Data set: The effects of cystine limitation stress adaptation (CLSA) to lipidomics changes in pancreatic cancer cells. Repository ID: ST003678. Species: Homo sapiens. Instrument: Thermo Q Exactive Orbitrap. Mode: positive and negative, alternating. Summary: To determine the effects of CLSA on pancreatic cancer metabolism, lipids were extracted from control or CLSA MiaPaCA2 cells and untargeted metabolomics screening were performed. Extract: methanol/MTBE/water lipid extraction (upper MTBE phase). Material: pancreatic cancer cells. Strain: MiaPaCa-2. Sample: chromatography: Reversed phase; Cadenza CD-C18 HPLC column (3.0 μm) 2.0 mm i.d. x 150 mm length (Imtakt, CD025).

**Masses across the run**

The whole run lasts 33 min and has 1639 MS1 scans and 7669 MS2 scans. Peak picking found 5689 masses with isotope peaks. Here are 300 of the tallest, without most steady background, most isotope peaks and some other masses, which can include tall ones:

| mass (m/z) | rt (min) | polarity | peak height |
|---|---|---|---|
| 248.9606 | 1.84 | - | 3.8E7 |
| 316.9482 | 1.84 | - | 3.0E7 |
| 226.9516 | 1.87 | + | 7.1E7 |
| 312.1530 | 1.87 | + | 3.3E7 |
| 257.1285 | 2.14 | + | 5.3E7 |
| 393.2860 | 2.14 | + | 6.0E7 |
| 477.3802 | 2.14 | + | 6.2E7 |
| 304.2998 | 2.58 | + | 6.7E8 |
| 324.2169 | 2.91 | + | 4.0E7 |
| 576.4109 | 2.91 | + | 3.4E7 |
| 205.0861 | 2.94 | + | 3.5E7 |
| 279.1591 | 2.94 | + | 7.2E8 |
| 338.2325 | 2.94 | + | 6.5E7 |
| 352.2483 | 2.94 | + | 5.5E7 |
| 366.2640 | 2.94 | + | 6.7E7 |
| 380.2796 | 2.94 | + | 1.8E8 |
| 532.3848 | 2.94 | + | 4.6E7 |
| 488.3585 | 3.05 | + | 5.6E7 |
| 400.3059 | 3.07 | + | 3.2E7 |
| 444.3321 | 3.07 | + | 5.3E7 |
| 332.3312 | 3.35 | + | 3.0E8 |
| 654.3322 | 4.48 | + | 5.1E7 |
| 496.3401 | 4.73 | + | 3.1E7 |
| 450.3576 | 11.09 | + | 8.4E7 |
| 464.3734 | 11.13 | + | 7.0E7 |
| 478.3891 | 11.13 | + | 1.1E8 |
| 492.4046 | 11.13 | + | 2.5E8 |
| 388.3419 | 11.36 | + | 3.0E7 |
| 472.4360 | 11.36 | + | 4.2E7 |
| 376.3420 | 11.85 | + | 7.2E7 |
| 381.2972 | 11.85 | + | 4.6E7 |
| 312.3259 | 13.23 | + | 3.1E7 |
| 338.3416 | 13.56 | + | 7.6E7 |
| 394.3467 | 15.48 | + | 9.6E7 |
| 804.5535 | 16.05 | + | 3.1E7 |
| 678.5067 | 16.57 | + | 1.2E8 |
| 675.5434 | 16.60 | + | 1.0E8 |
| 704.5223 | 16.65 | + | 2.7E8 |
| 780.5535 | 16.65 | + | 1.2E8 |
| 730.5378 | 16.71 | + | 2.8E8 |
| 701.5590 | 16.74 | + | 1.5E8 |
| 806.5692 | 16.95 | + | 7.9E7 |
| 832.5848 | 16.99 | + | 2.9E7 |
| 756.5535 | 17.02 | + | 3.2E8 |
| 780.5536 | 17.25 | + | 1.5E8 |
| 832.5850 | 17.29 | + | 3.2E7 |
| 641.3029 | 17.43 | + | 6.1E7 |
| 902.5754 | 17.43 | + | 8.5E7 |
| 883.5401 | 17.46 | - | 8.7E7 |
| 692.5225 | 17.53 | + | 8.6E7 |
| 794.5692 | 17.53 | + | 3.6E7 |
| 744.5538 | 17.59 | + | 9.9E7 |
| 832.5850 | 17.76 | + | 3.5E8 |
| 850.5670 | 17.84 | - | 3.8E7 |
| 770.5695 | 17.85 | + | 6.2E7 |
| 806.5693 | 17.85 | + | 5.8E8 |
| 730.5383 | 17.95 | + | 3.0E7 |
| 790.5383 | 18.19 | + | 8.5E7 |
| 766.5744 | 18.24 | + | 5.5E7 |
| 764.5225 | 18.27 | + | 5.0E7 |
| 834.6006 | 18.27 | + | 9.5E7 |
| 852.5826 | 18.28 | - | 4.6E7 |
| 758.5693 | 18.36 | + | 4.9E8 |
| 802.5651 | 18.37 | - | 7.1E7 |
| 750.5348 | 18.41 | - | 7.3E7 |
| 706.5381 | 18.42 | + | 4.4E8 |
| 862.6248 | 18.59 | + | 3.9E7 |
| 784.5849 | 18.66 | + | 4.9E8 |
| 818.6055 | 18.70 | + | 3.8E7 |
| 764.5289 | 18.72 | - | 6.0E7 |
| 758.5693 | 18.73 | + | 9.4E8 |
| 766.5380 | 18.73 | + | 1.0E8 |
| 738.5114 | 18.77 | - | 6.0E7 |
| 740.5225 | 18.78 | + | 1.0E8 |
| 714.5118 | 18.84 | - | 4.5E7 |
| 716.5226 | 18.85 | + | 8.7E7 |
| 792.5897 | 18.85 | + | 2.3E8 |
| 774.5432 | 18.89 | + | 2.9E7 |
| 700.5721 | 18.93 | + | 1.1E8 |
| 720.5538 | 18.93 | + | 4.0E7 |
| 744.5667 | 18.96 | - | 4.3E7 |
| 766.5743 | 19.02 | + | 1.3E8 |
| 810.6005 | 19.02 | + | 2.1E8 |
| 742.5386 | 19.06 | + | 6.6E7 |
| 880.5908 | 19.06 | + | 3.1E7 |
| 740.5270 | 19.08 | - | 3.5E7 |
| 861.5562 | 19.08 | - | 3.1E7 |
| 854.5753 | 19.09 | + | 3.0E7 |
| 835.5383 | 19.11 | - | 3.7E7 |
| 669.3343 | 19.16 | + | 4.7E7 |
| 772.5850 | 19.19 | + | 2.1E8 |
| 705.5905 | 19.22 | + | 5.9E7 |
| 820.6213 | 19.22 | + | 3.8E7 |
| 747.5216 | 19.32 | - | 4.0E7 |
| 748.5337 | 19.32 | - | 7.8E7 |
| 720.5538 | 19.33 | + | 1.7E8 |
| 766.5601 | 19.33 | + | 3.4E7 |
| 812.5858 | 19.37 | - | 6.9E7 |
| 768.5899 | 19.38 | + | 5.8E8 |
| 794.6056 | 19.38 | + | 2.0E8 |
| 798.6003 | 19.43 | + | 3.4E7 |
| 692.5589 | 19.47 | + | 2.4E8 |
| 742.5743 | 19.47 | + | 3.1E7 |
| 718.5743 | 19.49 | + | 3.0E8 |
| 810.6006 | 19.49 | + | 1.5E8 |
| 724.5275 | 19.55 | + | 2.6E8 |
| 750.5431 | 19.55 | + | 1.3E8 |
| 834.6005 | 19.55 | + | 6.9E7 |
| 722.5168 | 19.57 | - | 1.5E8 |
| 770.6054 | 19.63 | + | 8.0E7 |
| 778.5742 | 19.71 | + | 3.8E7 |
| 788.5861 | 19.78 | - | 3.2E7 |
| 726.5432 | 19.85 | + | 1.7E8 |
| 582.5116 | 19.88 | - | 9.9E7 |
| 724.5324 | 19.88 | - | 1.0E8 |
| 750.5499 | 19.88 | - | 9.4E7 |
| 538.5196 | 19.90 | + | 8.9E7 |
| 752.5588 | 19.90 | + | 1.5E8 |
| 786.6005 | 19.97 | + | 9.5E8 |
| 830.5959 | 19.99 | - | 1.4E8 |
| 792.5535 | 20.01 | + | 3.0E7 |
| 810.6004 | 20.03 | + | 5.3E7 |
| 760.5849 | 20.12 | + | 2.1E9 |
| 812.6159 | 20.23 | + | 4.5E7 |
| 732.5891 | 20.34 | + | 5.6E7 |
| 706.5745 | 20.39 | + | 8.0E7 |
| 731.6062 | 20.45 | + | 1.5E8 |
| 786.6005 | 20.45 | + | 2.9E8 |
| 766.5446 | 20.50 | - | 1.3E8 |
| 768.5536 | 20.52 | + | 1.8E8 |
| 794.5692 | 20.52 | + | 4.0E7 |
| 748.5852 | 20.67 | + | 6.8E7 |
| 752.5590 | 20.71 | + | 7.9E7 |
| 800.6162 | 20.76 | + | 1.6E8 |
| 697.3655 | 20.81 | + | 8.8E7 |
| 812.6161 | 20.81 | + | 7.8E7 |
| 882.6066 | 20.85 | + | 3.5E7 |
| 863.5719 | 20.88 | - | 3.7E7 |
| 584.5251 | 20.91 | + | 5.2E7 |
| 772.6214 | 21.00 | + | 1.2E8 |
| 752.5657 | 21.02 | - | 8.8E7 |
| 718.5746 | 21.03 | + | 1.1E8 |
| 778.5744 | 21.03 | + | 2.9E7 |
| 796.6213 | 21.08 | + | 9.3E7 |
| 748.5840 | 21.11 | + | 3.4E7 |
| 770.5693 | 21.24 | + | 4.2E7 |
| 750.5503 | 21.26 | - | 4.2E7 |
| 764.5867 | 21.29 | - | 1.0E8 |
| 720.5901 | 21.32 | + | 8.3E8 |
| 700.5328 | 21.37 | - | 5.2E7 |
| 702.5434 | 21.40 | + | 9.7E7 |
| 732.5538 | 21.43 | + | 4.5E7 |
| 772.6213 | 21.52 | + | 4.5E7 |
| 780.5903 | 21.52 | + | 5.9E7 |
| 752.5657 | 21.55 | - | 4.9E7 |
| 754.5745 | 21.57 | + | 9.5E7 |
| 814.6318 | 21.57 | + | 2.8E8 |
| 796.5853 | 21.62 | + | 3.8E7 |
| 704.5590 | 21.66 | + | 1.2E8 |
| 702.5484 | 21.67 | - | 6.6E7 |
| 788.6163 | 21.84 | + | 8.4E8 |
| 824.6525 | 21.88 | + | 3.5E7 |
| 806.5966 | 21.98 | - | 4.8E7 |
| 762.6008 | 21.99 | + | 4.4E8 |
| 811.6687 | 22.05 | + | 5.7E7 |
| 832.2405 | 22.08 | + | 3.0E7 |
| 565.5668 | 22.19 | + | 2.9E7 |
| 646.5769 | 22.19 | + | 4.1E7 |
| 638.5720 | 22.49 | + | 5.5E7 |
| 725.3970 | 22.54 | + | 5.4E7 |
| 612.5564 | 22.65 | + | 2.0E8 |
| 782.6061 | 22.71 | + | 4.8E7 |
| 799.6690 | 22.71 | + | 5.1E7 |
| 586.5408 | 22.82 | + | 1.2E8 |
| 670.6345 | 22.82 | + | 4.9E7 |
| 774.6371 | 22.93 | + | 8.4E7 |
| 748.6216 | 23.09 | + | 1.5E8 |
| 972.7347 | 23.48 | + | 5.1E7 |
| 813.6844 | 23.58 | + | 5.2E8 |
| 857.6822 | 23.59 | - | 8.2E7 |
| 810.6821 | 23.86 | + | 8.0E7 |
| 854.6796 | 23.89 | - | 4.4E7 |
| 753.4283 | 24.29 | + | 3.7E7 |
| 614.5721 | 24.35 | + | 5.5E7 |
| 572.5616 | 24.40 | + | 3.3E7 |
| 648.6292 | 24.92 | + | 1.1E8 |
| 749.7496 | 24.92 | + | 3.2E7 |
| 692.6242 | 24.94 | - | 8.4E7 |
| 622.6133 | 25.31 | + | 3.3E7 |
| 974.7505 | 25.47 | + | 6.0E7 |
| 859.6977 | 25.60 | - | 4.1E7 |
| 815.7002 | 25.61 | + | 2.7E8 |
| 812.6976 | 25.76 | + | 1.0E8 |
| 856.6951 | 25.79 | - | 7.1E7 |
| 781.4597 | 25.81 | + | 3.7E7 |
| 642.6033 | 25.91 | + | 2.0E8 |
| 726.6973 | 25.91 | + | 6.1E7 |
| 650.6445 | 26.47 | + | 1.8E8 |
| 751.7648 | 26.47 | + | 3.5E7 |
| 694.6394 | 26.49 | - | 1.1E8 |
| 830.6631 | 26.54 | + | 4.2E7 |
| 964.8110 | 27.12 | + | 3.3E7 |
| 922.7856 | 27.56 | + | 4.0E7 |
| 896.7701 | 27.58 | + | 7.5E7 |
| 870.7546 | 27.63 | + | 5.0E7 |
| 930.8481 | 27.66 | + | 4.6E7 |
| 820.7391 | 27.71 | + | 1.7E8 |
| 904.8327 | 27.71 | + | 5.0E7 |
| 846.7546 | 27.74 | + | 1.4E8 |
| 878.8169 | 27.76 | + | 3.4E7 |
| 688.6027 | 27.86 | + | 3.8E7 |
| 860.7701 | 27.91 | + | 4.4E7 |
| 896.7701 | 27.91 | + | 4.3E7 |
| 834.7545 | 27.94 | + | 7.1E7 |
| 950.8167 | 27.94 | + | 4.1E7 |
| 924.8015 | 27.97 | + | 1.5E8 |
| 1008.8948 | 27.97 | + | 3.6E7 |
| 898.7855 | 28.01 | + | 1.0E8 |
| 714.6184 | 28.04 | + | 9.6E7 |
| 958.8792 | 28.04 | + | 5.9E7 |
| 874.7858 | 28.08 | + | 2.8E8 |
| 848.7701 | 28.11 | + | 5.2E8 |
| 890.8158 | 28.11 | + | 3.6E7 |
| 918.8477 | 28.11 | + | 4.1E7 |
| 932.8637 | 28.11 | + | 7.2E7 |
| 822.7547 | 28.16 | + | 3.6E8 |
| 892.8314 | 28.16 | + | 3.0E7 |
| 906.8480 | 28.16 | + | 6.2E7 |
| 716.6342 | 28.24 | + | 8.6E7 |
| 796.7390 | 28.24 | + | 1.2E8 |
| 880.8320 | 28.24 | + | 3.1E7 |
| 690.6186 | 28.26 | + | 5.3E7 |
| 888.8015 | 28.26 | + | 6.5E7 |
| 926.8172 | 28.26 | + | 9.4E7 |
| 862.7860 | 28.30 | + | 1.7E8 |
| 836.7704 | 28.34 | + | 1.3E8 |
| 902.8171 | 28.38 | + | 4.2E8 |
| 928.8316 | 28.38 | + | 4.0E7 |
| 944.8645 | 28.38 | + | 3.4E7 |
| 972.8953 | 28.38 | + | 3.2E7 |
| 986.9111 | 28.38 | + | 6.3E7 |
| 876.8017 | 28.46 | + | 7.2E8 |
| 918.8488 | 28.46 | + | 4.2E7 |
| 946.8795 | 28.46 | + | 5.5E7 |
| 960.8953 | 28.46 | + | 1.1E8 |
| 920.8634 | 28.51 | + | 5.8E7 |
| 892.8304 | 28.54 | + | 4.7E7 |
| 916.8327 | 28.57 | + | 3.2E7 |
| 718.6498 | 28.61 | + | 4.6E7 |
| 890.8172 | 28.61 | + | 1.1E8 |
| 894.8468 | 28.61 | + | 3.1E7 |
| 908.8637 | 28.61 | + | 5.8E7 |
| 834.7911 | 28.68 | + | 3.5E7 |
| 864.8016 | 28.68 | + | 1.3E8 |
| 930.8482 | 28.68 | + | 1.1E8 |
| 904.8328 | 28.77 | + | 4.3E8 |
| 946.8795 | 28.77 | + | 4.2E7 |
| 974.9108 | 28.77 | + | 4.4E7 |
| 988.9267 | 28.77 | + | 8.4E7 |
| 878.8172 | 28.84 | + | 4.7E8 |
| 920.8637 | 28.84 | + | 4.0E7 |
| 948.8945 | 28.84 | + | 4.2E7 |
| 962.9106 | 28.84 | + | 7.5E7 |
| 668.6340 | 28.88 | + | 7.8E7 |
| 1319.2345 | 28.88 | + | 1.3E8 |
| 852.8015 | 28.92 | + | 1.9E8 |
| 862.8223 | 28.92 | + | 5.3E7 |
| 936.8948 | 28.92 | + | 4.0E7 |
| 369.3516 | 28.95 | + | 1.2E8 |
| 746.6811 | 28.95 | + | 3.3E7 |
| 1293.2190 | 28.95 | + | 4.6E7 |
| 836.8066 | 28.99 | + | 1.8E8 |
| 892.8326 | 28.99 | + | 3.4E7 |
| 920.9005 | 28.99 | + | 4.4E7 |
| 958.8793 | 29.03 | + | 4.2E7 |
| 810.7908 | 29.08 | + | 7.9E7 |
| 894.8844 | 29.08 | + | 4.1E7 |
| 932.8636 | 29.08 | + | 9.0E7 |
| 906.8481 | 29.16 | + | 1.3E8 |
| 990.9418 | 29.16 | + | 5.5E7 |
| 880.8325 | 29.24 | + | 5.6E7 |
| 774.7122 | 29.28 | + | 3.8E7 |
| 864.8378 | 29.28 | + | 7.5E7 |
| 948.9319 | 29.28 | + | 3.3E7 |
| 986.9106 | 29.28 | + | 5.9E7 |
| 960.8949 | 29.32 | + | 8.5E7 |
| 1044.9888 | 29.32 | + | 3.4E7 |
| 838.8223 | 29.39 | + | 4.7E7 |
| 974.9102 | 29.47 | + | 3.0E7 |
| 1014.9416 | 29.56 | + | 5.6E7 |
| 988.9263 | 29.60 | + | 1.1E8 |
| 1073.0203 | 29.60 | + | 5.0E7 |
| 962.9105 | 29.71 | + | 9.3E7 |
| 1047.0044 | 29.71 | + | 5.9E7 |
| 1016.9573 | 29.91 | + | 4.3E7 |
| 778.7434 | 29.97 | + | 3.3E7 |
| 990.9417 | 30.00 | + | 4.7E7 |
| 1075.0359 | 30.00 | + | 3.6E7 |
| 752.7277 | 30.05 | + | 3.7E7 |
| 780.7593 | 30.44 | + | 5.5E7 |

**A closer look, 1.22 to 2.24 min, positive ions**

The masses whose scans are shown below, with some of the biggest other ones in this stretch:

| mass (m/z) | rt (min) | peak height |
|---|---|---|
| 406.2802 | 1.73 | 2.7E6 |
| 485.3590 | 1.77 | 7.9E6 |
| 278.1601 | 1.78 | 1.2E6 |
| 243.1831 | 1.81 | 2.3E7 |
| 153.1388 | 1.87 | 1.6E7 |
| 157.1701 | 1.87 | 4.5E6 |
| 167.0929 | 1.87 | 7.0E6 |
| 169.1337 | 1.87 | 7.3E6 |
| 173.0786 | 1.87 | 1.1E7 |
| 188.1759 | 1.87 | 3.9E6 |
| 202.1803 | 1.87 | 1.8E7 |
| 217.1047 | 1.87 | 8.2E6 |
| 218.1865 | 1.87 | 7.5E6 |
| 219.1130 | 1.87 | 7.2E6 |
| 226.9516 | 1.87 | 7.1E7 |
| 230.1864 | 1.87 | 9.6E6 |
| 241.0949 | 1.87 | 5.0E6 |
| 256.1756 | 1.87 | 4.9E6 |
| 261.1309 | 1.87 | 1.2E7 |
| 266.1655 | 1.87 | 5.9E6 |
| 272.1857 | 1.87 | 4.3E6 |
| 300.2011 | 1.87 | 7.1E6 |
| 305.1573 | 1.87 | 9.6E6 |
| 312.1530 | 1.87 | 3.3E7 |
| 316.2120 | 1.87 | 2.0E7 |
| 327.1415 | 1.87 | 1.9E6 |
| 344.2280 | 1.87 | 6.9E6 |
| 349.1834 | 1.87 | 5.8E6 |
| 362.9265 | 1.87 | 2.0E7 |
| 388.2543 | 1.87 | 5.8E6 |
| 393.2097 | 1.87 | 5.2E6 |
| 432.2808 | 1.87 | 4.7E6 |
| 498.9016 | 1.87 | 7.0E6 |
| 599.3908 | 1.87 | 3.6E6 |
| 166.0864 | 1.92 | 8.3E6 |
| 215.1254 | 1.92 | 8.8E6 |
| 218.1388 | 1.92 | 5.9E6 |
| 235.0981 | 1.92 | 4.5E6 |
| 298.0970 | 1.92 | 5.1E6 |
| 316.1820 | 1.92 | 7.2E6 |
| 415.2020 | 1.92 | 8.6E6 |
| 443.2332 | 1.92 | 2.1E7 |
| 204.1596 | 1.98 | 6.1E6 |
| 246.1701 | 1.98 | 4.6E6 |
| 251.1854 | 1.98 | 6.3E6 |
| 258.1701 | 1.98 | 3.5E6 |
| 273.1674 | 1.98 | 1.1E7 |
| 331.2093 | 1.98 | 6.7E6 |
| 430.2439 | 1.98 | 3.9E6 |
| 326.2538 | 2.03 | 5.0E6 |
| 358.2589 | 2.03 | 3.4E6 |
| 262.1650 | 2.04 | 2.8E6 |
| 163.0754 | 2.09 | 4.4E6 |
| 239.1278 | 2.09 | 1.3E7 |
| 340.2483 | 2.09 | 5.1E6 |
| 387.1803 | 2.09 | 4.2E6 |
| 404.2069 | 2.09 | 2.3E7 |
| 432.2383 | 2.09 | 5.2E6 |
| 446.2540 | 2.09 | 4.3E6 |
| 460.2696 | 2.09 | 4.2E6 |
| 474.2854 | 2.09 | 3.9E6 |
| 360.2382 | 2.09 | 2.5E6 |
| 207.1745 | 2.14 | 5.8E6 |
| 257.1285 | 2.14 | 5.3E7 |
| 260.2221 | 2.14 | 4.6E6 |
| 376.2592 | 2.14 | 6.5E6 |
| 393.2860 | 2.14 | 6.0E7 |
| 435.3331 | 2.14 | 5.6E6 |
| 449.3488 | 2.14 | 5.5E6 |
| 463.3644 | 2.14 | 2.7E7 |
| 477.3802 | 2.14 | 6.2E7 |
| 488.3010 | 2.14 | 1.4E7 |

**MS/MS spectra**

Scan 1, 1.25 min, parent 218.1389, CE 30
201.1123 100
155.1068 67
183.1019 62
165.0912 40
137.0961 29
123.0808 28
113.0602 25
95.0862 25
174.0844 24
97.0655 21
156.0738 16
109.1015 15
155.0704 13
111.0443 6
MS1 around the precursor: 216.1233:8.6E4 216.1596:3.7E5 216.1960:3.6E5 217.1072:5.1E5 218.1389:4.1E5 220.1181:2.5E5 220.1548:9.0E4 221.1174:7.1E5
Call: The ion is C10H20NO4+. (p = 1.00).
Peak formulas, by exact mass: m/z 201.1123 C10H17O4+ (NH3 lost); m/z 183.1019 C10H15O3+ (H2O + NH3 lost); m/z 165.0912 C10H13O2+ (2 H2O + NH3 lost); m/z 155.1068 C9H15O2+ (CH5NO2 lost); m/z 155.0704 C8H11O3+; m/z 137.0961 C9H13O+; m/z 123.0808 C8H11O+; m/z 113.0602 C6H9O2+; m/z 111.0443 C6H7O2+; m/z 109.1015 C8H13+; m/z 97.0655 C6H9O+; m/z 95.0862 C7H11+

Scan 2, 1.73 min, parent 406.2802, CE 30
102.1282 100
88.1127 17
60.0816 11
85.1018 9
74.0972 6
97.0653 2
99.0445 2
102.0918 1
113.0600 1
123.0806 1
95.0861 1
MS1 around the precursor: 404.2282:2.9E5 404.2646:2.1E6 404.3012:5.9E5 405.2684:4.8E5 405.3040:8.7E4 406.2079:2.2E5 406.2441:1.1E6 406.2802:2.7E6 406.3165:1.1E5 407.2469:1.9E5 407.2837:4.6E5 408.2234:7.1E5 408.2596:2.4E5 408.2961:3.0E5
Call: Ion formula probably C20H40NO7+. This ion alone may not settle the call. (p = 0.71).
Peak formulas, by exact mass: m/z 102.1282 C6H16N+; m/z 88.1127 C5H14N+; m/z 85.1018 C6H13+; m/z 74.0972 C4H12N+; m/z 60.0816 C3H10N+

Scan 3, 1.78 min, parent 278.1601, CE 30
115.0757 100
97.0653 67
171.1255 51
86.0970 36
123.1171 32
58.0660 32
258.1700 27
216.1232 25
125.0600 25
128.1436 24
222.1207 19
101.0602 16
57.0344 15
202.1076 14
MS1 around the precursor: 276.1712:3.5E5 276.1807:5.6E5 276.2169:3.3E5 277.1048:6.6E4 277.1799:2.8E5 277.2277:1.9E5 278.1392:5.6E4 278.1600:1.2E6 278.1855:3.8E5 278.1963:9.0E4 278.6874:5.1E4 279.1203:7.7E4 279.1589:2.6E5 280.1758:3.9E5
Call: Ion formula probably C12H24NO6+. A better scan would help confirm this. (p = 0.78).
Peak formulas, by exact mass: m/z 216.1232 C10H18NO4+ (C2H6O2 lost); m/z 202.1076 C9H16NO4+ (C3H8O2 lost); m/z 125.0600 C7H9O2+; m/z 123.1171 C9H15+; m/z 115.0757 C6H11O2+; m/z 101.0602 C5H9O2+; m/z 97.0653 C6H9O+; m/z 57.0344 C3H5O+

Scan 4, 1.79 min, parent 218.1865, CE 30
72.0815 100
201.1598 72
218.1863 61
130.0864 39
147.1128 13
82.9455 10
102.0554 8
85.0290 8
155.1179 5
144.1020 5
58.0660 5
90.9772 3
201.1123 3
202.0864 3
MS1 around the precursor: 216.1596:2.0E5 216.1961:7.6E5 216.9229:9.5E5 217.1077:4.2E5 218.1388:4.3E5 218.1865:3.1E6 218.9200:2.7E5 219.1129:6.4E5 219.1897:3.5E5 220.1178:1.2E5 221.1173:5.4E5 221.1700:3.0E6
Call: Likely formula C10H23N3O2 ([M+H]+, ion C10H24N3O2+). (p = 0.98).
Ranked candidates for C10H23N3O2 [M+H]+: 3-hydroxypropionyl spermidine, NCCCNCCCCNC(=O)CCO (0.07); N-[4-(3-aminopropylamino)butyl]-2-hydroxypropanamide, CC(O)C(=O)NCCCCNCCCN (in silico) (0.03); something else (0.90)
Peak formulas, by exact mass: m/z 218.1863 C10H24N3O2+ precursor; m/z 201.1598 C10H21N2O2+ (NH3 lost); m/z 155.1179 C8H15N2O+; m/z 147.1128 C6H15N2O2+ (C4H9N lost); m/z 144.1020 C7H14NO2+ (C3H10N2 lost); m/z 130.0864 C6H12NO2+ (C4H12N2 lost); m/z 102.0554 C4H8NO2+; m/z 85.0290 C4H5O2+; m/z 72.0815 C4H10N+; m/z 58.0660 C3H8N+

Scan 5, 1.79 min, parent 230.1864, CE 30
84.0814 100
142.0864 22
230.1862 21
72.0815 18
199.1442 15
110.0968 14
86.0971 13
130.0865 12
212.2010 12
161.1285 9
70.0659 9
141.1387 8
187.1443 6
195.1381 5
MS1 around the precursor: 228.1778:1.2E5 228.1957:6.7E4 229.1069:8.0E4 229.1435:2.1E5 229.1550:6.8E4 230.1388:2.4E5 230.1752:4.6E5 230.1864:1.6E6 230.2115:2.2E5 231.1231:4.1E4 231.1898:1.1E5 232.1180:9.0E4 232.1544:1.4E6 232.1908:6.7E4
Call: The ion is C11H24N3O2+. (p = 0.95).
Peak formulas, by exact mass: m/z 230.1862 C11H24N3O2+ precursor; m/z 199.1442 C10H19N2O2+ (CH5N lost); m/z 187.1443 C9H19N2O2+ (C2H5N lost); m/z 161.1285 C7H17N2O2+ (C4H7N lost); m/z 142.0864 C7H12NO2+ (C4H12N2 lost); m/z 141.1387 C8H17N2+ (C3H7NO2 lost); m/z 130.0865 C6H12NO2+; m/z 110.0968 C7H12N+; m/z 86.0971 C5H12N+; m/z 84.0814 C5H10N+; m/z 72.0815 C4H10N+; m/z 70.0659 C4H8N+

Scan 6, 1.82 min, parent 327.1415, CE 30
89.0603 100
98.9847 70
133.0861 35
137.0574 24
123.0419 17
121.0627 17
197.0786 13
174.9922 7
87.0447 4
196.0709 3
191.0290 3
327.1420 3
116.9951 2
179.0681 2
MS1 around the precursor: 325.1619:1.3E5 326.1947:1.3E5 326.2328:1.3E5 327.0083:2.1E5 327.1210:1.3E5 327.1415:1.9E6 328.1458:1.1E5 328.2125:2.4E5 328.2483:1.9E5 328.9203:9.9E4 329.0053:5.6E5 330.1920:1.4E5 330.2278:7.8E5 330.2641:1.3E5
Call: Ion formula probably C14H24NaO7+. This ion alone may not settle the call. (p = 0.72).
Peak formulas, by exact mass: m/z 327.1420 C14H24NaO7+ precursor; m/z 197.0786 C8H14NaO4+; m/z 137.0574 C6H10NaO2+; m/z 133.0861 C6H13O3+; m/z 123.0419 C5H8NaO2+; m/z 121.0627 C6H10NaO+; m/z 89.0603 C4H9O2+

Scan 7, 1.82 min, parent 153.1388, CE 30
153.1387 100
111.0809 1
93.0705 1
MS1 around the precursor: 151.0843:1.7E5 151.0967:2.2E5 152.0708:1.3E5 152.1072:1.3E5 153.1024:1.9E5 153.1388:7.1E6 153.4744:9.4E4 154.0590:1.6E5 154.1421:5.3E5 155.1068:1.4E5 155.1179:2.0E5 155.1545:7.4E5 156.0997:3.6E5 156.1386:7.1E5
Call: Ion formula probably C9H17N2+.

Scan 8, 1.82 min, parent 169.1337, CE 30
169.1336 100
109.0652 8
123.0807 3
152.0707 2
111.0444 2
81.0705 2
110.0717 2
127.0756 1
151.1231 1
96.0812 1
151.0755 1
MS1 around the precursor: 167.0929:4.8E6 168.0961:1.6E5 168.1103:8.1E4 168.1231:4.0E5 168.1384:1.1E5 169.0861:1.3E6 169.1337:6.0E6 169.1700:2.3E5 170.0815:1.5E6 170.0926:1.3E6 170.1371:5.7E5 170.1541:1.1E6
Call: The ion is C9H17N2O+. (p = 0.98).
Peak formulas, by exact mass: m/z 169.1336 C9H17N2O+ precursor; m/z 151.1231 C9H15N2+ (H2O lost); m/z 123.0807 C8H11O+ (CH6N2 lost); m/z 109.0652 C7H9O+ (C2H8N2 lost); m/z 96.0812 C6H10N+ (C3H7NO lost); m/z 81.0705 C6H9+ (C3H8N2O lost)

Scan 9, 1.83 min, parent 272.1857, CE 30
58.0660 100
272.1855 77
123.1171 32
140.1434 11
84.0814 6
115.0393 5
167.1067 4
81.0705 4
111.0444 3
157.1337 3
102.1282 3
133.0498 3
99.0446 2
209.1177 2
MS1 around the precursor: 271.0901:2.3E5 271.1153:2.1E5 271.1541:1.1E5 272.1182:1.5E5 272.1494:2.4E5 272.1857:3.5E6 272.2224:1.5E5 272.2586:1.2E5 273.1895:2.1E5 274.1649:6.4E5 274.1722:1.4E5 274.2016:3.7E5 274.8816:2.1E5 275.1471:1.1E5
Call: Likely formula C14H25NO4 ([M+H]+, ion C14H26NO4+). (p = 0.97). Class: Fatty Acyls.
Ranked candidates for C14H25NO4 [M+H]+: COC(=O)CCC(=O)OC1CC(C)(C)NC(C)(C)C1 (0.25); CC1(C)CC(OC(=O)CCCC(=O)O)CC(C)(C)N1 (0.23); CC(CC(=O)OC1CC(C)(C)NC(C)(C)C1)C(=O)O (0.04); something else (0.48)
Peak formulas, by exact mass: m/z 272.1855 C14H26NO4+ precursor; m/z 167.1067 C10H15O2+; m/z 140.1434 C9H18N+; m/z 123.1171 C9H15+; m/z 115.0393 C5H7O3+; m/z 84.0814 C5H10N+; m/z 58.0660 C3H8N+

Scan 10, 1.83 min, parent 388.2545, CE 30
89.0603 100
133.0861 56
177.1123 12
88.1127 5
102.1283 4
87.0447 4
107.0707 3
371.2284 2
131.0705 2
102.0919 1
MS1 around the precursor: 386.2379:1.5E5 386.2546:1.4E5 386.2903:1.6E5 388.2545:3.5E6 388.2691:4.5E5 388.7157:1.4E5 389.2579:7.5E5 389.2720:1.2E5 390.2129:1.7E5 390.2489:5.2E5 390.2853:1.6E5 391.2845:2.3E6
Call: C16H34O9, seen as [M+NH4]+; assigned to Octaethylene glycol, OCCOCCOCCOCCOCCOCCOCCOCCO. (p = 0.91). Class: Organooxygen compounds.
Ranked candidates for C16H34O9 [M+NH4]+: Octaethylene glycol, OCCOCCOCCOCCOCCOCCOCCOCCO (0.91); something else (0.09)
Peak formulas, by exact mass: m/z 177.1123 C8H17O4+ from *CCOCCOCCOCCO; m/z 133.0861 C6H13O3+ from *CCOCCOCCO; m/z 89.0603 C4H9O2+ from *CCOCCO

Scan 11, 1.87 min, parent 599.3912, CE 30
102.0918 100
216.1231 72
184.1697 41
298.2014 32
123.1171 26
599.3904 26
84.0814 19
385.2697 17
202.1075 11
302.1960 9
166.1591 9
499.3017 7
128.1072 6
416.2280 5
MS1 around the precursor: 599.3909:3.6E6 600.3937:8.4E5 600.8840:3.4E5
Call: Fragments with one fitting formula: 166.1591 C11H20N+, 128.1072 C7H14NO+, 123.1171 C9H15+, 102.0918 C5H12NO+, 84.0814 C5H10N+. Possible markers: 84.0814 (lysine or pipecolate immonium). Candidate ion formulas, none certain: C31H55N2O9+, score 0.43.

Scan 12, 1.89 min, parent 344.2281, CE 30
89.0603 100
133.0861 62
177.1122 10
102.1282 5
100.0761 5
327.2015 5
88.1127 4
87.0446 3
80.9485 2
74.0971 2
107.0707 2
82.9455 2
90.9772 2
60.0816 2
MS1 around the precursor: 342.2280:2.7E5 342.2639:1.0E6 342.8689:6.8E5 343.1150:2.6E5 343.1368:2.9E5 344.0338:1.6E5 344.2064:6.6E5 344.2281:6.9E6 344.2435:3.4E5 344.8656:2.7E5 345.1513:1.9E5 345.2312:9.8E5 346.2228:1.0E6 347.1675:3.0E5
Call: C14H30O8, seen as [M+NH4]+; assigned to heptaethylene glycol, OCCOCCOCCOCCOCCOCCOCCO. (p = 0.94). Class: Organooxygen compounds.
Ranked candidates for C14H30O8 [M+NH4]+: heptaethylene glycol, OCCOCCOCCOCCOCCOCCOCCO (0.94); something else (0.06)
Peak formulas, by exact mass: m/z 327.2015 C14H31O8+ (NH3 lost); m/z 177.1122 C8H17O4+ from *CCOCCOCCOCCO; m/z 133.0861 C6H13O3+ from *CCOCCOCCO; m/z 89.0603 C4H9O2+ from *CCOCCO

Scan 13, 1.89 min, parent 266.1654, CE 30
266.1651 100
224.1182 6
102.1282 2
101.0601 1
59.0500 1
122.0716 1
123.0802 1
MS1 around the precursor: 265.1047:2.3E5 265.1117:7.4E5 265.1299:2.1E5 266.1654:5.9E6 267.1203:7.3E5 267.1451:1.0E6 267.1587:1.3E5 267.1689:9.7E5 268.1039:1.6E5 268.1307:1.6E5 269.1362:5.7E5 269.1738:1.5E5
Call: Ion formula probably C17H20N3+. (p = 0.71).
Ranked candidates for C17H19N3 [M+H]+: N-(2-methylphenyl)-1-propan-2-ylbenzimidazol-2-amine, Cc1ccccc1Nc1nc2ccccc2n1C(C)C (0.17); something else (0.83)
Peak formulas, by exact mass: m/z 266.1651 C17H20N3+ precursor; m/z 224.1182 C14H14N3+ (C3H6 lost); m/z 122.0716 C6H8N3+

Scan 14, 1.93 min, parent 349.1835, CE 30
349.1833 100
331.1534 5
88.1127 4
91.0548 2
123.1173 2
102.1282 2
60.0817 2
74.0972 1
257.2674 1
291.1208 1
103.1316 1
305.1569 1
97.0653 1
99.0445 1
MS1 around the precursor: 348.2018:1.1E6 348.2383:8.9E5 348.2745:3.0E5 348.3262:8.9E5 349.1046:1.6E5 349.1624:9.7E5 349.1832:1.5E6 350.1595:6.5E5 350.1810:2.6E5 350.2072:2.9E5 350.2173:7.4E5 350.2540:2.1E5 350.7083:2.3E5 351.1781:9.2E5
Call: Comes out with scan 12, and the two masses fit one molecule, C14H30O8, as [M+NH4]+ there and [M+Na]+ here. The ion is then C14H30NaO8+.

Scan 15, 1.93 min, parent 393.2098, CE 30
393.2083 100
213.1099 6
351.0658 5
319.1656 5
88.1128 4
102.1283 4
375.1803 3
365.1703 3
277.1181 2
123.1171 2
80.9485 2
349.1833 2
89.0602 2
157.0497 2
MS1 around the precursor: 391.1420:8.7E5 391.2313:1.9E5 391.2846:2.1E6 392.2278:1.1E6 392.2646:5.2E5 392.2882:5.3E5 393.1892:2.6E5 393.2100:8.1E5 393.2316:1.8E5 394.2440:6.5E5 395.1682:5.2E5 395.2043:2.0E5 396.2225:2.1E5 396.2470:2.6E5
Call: Elutes with scan 10, and together they fit one molecule, C16H34O9, as [M+NH4]+ there and [M+Na]+ here. That would make the ion C16H34NaO9+.

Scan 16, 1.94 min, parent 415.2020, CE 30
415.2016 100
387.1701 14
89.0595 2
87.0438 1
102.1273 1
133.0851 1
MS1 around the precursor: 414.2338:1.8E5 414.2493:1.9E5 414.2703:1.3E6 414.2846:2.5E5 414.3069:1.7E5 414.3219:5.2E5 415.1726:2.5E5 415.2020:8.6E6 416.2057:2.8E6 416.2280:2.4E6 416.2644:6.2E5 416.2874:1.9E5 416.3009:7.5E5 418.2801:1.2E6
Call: [M]+ of C26H27N2O3; best candidate, uncertain: tetramethylrhodamine ethyl ester(1+), CCOC(=O)c1ccccc1-c1c2ccc(=[N+](C)C)cc-2oc2cc(N(C)C)ccc12. (p = 0.67).
Ranked candidates for C26H27N2O3 [M]+: tetramethylrhodamine ethyl ester(1+), CCOC(=O)c1ccccc1-c1c2ccc(=[N+](C)C)cc-2oc2cc(N(C)C)ccc12 (0.67); something else (0.33)
Peak formulas, by exact mass: m/z 415.2016 C26H27N2O3+ precursor; m/z 387.1701 C24H23N2O3+ (C2H4 lost); m/z 102.1273 C6H16N+; m/z 87.0438 C4H7O2+

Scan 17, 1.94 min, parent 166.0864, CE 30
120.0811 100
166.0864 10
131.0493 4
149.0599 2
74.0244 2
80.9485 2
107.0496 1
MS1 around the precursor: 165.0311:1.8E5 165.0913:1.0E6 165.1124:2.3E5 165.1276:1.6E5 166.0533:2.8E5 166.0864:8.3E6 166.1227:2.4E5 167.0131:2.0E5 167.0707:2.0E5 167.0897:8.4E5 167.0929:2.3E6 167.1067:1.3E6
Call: C9H11NO2, seen as [M+H]+; assigned to Phenylalanine, NC(Cc1ccccc1)C(=O)O. (p = 0.93). Class: Carboxylic acids and derivatives.
Ranked candidates for C9H11NO2 [M+H]+: Phenylalanine, NC(Cc1ccccc1)C(=O)O (0.93); something else (0.07)
Peak formulas, by exact mass: m/z 166.0864 C9H12NO2+ precursor; m/z 120.0811 C8H10N+ phenylalanine immonium

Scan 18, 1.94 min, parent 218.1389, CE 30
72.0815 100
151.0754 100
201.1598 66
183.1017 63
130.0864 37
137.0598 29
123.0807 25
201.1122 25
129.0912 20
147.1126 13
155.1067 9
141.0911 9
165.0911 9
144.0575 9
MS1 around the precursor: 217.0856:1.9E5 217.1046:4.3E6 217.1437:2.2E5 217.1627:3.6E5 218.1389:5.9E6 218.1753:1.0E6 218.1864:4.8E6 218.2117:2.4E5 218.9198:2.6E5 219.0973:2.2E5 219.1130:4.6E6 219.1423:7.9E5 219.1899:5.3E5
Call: The ion is C10H20NO4+. (p = 0.99).
Peak formulas, by exact mass: m/z 201.1122 C10H17O4+ (NH3 lost); m/z 183.1017 C10H15O3+ (H2O + NH3 lost); m/z 165.0911 C10H13O2+ (2 H2O + NH3 lost); m/z 155.1067 C9H15O2+ (CH5NO2 lost); m/z 151.0754 C9H11O2+; m/z 141.0911 C8H13O2+ (C2H7NO2 lost); m/z 137.0598 C8H9O2+; m/z 129.0912 C7H13O2+ (C3H7NO2 lost); m/z 123.0807 C8H11O+

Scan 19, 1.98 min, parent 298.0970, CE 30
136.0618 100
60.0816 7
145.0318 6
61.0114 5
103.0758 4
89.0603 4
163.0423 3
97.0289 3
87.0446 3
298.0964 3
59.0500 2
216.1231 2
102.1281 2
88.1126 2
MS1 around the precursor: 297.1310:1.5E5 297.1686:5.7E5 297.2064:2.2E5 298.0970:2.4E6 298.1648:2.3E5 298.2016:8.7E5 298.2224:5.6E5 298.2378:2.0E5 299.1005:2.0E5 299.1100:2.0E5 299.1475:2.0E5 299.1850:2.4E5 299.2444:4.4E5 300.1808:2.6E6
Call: [M+H]+, C11H15N5O3S, CSCC1OC(n2cnc3c(N)ncnc32)C(O)C1O, 5'-methylthioadenosine [level 2] Stereochemistry is not determined. Class: Nucleosides, nucleotides, and analogues / 5-deoxyribonucleosides.
Peak formulas, by exact mass: m/z 298.0964 C11H16N5O3S+ precursor; m/z 163.0423 C6H11O3S+ from *C1OC(CSC)C(O)C1O; m/z 145.0318 C6H9O2S+; m/z 136.0618 C5H6N5+ protonated adenine; m/z 97.0289 C5H5O2+; m/z 61.0114 C2H5S+

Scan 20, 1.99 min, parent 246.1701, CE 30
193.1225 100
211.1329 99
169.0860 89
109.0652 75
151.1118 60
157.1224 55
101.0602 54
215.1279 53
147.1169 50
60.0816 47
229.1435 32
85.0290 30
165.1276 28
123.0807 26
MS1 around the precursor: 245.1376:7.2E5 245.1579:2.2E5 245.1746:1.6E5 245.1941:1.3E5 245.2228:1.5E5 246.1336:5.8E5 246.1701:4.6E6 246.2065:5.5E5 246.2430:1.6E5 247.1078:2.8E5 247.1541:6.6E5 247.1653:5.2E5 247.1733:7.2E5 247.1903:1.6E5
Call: The ion is C12H24NO4+. (p = 1.00).
Peak formulas, by exact mass: m/z 229.1435 C12H21O4+ (NH3 lost); m/z 215.1279 C11H19O4+ (CH5N lost); m/z 211.1329 C12H19O3+ (H2O + NH3 lost); m/z 193.1225 C12H17O2+ (2 H2O + NH3 lost); m/z 169.0860 C9H13O3+; m/z 165.1276 C11H17O+; m/z 157.1224 C9H17O2+ (C3H7NO2 lost); m/z 151.1118 C10H15O+; m/z 147.1169 C11H15+; m/z 123.0807 C8H11O+; m/z 109.0652 C7H9O+; m/z 101.0602 C5H9O2+; m/z 85.0290 C4H5O2+

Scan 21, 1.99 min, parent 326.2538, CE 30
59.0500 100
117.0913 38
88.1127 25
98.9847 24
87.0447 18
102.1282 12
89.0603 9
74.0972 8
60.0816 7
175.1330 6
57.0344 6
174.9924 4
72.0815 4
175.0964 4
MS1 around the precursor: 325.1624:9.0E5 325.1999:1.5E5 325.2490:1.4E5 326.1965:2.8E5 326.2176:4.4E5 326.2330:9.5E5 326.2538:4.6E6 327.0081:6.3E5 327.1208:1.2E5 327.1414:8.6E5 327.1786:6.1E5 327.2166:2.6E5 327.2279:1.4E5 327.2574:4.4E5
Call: The ion is C15H36NO6+. (p = 0.99). Class: Organooxygen compounds.
Peak formulas, by exact mass: m/z 175.1330 C9H19O3+; m/z 117.0913 C6H13O2+; m/z 89.0603 C4H9O2+; m/z 87.0447 C4H7O2+; m/z 59.0500 C3H7O+; m/z 57.0344 C3H5O+

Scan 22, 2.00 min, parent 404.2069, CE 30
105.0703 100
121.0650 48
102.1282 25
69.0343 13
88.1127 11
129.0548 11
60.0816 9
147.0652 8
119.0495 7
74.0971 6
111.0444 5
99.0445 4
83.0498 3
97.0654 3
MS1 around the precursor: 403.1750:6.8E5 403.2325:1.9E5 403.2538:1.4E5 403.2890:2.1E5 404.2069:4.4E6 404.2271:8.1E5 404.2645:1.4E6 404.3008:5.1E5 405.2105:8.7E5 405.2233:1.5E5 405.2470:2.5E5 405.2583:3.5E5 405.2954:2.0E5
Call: The ion is C22H30NO6+. (p = 1.00).
Peak formulas, by exact mass: m/z 147.0652 C6H11O4+; m/z 129.0548 C6H9O3+; m/z 121.0650 C8H9O+; m/z 119.0495 C8H7O+; m/z 111.0444 C6H7O2+; m/z 105.0703 C8H9+; m/z 99.0445 C5H7O2+; m/z 69.0343 C4H5O+

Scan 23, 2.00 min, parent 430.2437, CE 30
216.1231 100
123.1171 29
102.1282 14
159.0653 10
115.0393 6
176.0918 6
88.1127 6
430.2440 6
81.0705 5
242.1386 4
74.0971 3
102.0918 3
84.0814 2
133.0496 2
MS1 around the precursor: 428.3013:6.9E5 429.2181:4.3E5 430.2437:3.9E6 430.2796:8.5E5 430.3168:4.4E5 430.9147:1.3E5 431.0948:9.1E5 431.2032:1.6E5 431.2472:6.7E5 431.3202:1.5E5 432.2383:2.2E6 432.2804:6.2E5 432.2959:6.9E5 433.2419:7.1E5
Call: Likely COC(=O)CCC(=O)OCCN1C(C)(C)CC(OC(=O)CCC(=O)OC)CC1(C)C (C21H35NO8, [M+H]+). (p = 0.76).
Ranked candidates for C21H35NO8 [M+H]+: COC(=O)CCC(=O)OCCN1C(C)(C)CC(OC(=O)CCC(=O)OC)CC1(C)C (0.76); something else (0.24)
Peak formulas, by exact mass: m/z 430.2440 C21H36NO8+ precursor; m/z 216.1231 C10H18NO4+; m/z 176.0918 C7H14NO4+; m/z 159.0653 C7H11O4+ from *CCOC(=O)CCC(=O)OC; m/z 123.1171 C9H15+; m/z 115.0393 C5H7O3+ from *C(=O)CCC(=O)OC; m/z 102.1282 C6H16N+; m/z 88.1127 C5H14N+; m/z 81.0705 C6H9+

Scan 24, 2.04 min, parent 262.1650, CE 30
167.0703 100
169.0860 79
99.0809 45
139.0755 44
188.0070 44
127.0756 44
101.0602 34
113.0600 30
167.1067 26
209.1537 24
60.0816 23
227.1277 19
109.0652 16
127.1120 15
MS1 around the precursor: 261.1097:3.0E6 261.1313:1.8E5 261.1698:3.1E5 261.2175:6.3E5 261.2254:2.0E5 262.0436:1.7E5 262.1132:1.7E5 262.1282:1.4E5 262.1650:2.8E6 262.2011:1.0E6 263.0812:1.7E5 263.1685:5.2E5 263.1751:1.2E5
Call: Ion formula probably C12H24NO5+. (p = 0.54).
Peak formulas, by exact mass: m/z 227.1277 C12H19O4+ (H2O + NH3 lost); m/z 169.0860 C9H13O3+; m/z 167.1067 C10H15O2+; m/z 167.0703 C9H11O3+; m/z 139.0755 C8H11O2+; m/z 127.1120 C8H15O+; m/z 127.0756 C7H11O2+; m/z 113.0600 C6H9O2+; m/z 109.0652 C7H9O+; m/z 101.0602 C5H9O2+; m/z 99.0809 C6H11O+; m/z 60.0816 C3H10N+

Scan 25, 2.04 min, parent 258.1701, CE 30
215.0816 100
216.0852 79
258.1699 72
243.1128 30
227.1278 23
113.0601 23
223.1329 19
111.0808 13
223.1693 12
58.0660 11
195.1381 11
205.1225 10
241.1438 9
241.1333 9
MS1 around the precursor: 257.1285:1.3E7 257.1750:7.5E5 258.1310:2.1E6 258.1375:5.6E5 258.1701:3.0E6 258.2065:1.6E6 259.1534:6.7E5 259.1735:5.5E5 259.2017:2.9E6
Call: The ion is C13H24NO4+. A better scan would help confirm this. The spectrum may be mixed.

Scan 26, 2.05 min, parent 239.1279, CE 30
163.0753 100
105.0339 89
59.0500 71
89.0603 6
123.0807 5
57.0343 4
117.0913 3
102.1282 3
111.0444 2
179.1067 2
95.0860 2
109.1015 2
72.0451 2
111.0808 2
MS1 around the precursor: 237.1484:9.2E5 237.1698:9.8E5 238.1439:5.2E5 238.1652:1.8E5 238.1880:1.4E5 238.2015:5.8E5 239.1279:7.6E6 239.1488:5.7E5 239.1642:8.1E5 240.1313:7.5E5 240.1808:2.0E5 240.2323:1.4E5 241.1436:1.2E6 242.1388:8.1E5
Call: Likely formula C13H18O4 ([M+H]+, ion C13H19O4+). (p = 0.98). Class: Benzene and substituted derivatives.
Ranked candidates for C13H18O4 [M+H]+: 1-(2-hydroxypropoxy)propan-2-yl benzoate, CC(O)COCC(C)OC(=O)c1ccccc1 (0.10); something else (0.90)
Peak formulas, by exact mass: m/z 163.0753 C10H11O2+ (C3H8O2 lost); m/z 123.0807 C8H11O+; m/z 105.0339 C7H5O+; m/z 89.0603 C4H9O2+; m/z 59.0500 C3H7O+

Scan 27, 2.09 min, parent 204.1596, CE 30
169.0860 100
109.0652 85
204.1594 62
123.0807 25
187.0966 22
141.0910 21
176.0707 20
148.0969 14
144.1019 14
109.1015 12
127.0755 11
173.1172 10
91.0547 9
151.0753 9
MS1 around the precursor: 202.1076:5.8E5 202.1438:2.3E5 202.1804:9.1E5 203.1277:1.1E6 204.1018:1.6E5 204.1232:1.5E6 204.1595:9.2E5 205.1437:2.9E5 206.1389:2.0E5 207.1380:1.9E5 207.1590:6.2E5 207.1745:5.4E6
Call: The ion is C10H22NO3+. (p = 1.00) The spectrum may be mixed.
Peak formulas, by exact mass: m/z 204.1594 C10H22NO3+ precursor; m/z 173.1172 C9H17O3+ (CH5N lost); m/z 141.0910 C8H13O2+; m/z 127.0755 C7H11O2+; m/z 123.0807 C8H11O+; m/z 109.1015 C8H13+; m/z 109.0652 C7H9O+; m/z 91.0547 C7H7+

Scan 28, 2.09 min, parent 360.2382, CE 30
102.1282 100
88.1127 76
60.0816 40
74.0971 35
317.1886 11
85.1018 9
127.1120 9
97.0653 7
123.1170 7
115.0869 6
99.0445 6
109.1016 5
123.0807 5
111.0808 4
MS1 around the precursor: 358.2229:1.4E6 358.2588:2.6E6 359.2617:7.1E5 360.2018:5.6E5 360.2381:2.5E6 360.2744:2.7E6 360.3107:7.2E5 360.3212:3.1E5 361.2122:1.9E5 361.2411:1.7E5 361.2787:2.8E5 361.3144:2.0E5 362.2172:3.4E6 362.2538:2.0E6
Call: Ion formula probably C18H34NO6+. The call may need more than this one scan. (p = 0.78) The spectrum may be mixed.
Peak formulas, by exact mass: m/z 127.1120 C8H15O+; m/z 123.1170 C9H15+; m/z 123.0807 C8H11O+; m/z 111.0808 C7H11O+; m/z 109.1016 C8H13+; m/z 102.1282 C6H16N+; m/z 99.0445 C5H7O2+; m/z 97.0653 C6H9O+; m/z 88.1127 C5H14N+; m/z 85.1018 C6H13+; m/z 74.0971 C4H12N+; m/z 60.0816 C3H10N+

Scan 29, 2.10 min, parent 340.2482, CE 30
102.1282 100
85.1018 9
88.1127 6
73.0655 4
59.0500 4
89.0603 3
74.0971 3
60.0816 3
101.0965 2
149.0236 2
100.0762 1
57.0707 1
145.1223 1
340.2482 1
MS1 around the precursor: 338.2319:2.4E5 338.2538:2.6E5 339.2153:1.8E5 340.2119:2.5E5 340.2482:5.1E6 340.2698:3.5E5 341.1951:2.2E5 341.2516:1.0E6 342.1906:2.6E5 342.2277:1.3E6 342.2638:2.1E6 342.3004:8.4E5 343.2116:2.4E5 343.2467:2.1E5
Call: The ion is C19H34NO4+. (p = 0.93).
Peak formulas, by exact mass: m/z 340.2482 C19H34NO4+ precursor; m/z 85.1018 C6H13+; m/z 73.0655 C4H9O+; m/z 59.0500 C3H7O+

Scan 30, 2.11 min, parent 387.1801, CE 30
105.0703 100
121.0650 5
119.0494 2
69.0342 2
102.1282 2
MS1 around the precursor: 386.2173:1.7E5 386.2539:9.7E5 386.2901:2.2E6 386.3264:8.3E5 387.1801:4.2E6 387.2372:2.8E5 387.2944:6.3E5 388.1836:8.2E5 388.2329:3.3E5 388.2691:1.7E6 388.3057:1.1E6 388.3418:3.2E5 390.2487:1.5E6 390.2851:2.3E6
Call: The ion is C22H27O6+. (p = 1.00).
Peak formulas, by exact mass: m/z 121.0650 C8H9O+; m/z 105.0703 C8H9+

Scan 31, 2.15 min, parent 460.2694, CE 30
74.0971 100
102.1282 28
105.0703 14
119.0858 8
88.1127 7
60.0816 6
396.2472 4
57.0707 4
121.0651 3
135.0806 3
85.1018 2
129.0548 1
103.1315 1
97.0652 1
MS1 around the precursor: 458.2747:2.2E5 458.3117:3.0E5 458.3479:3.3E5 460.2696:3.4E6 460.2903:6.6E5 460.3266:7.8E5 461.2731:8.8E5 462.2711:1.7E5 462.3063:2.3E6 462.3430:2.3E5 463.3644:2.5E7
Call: Candidate ion formulas, none certain: C26H38NO6+, score 0.88. Under C26H38NO6+: peaks explained: 119.0858 C9H11+, 105.0703 C8H9+, 102.1282 C6H16N+, 88.1127 C5H14N+, 74.0971 C4H12N+, 60.0816 C3H10N+.

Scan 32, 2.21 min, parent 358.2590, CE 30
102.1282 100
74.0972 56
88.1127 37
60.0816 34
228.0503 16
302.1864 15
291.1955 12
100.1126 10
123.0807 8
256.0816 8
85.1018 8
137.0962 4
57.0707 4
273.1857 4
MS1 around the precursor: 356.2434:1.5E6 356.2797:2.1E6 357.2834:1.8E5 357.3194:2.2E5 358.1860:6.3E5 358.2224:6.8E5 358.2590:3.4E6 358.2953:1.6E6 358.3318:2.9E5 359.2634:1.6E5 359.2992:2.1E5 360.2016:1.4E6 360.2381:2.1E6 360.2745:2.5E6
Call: Ion formula probably C19H36NO5+. (p = 0.79).
Peak formulas, by exact mass: m/z 291.1955 C18H27O3+; m/z 137.0962 C9H13O+; m/z 123.0807 C8H11O+; m/z 102.1282 C6H16N+; m/z 100.1126 C6H14N+; m/z 88.1127 C5H14N+; m/z 85.1018 C6H13+; m/z 74.0972 C4H12N+; m/z 60.0816 C3H10N+; m/z 57.0707 C4H9+

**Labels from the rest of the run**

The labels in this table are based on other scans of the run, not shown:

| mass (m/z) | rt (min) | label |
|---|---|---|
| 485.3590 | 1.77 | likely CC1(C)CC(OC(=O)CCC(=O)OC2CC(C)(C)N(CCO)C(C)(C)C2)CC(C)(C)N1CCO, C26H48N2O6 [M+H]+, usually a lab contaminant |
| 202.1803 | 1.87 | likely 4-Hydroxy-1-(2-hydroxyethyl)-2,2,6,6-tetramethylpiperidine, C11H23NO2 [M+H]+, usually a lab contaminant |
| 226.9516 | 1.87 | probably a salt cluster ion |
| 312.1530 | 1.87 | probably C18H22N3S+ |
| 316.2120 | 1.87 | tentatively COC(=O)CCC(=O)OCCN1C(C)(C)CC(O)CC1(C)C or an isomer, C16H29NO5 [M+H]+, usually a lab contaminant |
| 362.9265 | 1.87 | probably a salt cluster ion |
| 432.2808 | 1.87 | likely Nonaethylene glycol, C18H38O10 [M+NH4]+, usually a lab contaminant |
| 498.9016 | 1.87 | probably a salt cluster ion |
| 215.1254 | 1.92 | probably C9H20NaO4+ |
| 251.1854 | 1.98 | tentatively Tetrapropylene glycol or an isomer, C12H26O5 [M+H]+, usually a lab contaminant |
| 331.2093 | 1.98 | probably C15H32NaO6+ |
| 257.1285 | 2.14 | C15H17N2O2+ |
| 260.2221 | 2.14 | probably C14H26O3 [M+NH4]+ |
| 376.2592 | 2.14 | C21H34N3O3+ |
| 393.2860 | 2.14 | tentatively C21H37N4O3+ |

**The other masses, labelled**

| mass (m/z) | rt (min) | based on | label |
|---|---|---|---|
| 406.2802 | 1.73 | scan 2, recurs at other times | tentatively C20H40NO7+ (perhaps background, or a peak's tail) |
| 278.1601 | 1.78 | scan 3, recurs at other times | tentatively C12H24NO6+ (perhaps background, or a peak's tail) |
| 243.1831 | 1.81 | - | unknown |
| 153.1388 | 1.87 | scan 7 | tentatively C9H17N2+ |
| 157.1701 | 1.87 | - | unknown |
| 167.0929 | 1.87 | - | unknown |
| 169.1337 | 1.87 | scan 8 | C9H17N2O+ |
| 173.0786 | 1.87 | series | likely an ethoxylated polymer, in a series with steps of C2H4O |
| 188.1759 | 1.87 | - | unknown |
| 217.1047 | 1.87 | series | likely an ethoxylated polymer, in a series with steps of C2H4O |
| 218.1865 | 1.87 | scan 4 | probably C10H23N3O2 [M+H]+ |
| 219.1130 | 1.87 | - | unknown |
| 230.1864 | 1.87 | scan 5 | C11H24N3O2+ |
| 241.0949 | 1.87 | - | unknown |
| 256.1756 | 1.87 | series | likely an ethoxylated polymer, in a series with steps of C2H4O |
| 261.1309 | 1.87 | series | likely an ethoxylated polymer, in a series with steps of C2H4O |
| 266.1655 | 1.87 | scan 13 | tentatively C17H20N3+ |
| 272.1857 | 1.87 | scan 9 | probably C14H25NO4 [M+H]+ |
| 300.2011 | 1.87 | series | likely an ethoxylated polymer, in a series with steps of C2H4O |
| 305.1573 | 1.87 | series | likely an ethoxylated polymer, in a series with steps of C2H4O |
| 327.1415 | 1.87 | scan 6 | tentatively C14H24NaO7+ |
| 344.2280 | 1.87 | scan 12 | heptaethylene glycol, C14H30O8 [M+NH4]+, usually a lab contaminant |
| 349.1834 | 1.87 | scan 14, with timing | probably [M+Na]+ of the molecule that gives 344.2280 (heptaethylene glycol), usually a lab contaminant |
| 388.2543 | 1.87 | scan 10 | Octaethylene glycol, C16H34O9 [M+NH4]+, usually a lab contaminant |
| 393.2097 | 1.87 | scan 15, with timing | probably [M+Na]+ of the molecule that gives 388.2543 (Octaethylene glycol), usually a lab contaminant |
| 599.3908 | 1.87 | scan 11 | unknown |
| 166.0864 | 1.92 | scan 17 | Phenylalanine, C9H11NO2 [M+H]+ |
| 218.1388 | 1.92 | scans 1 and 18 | C10H20NO4+ |
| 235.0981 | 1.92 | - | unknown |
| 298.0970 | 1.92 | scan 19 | putatively 5'-methylthioadenosine, C11H15N5O3S [M+H]+ |
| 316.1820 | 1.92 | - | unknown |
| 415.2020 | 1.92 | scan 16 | tentatively tetramethylrhodamine ethyl ester(1+), C26H27N2O3 [M]+, usually a lab contaminant |
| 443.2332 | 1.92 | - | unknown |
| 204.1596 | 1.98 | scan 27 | C10H22NO3+ (the spectrum may be mixed) |
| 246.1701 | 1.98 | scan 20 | C12H24NO4+ |
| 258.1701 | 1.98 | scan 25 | probably C13H24NO4+ (the spectrum may be mixed) |
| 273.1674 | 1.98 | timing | probably [M+Na]+ of the molecule that gives 251.1854 (tentatively Tetrapropylene glycol or an isomer), usually a lab contaminant |
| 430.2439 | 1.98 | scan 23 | likely COC(=O)CCC(=O)OCCN1C(C)(C)CC(OC(=O)CCC(=O)OC)CC1(C)C, C21H35NO8 [M+H]+, usually a lab contaminant |
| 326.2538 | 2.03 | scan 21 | C15H36NO6+ |
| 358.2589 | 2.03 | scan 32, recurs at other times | tentatively C19H36NO5+ (perhaps background, or a peak's tail) |
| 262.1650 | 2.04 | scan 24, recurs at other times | tentatively C12H24NO5+ (perhaps background, or a peak's tail) |
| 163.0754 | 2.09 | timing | probably an in-source fragment of the molecule that gives 239.1278 (C13H18O4) |
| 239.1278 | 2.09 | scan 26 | probably C13H18O4 [M+H]+ |
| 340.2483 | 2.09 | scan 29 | C19H34NO4+ |
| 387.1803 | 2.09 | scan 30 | C22H27O6+ |
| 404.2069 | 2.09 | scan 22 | C22H30NO6+ |
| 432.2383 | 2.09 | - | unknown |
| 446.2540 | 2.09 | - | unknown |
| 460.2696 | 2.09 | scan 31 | unknown |
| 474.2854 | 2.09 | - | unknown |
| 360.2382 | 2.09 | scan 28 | tentatively C18H34NO6+ (the spectrum may be mixed) |
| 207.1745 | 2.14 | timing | probably [M+H-2H2O]+ of the molecule that gives 260.2221 (C14H26O3) |
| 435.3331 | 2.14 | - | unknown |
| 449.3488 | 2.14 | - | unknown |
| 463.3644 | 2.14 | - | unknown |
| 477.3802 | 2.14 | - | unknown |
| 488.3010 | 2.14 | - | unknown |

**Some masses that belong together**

- At 1.87 min, 2 masses probably come from one molecule, heptaethylene glycol (C14H30O8), usually a lab contaminant: 344.2280 [M+NH4]+ and 349.1834 [M+Na]+.
- At 1.87 min, 2 masses probably come from one molecule, Octaethylene glycol (C16H34O9), usually a lab contaminant: 388.2543 [M+NH4]+ and 393.2097 [M+Na]+.
- At 1.98 min, 2 masses probably come from one molecule, tentatively Tetrapropylene glycol or an isomer (C12H26O5), usually a lab contaminant: 251.1854 [M+H]+ and 273.1674 [M+Na]+.
- At 2.09 min, 2 masses probably come from one molecule, C13H18O4: 239.1278 [M+H]+ and 163.0754 fragment.
- At 2.14 min, 2 masses probably come from one molecule, C14H26O3: 260.2221 [M+NH4]+ and 207.1745 [M+H-2H2O]+.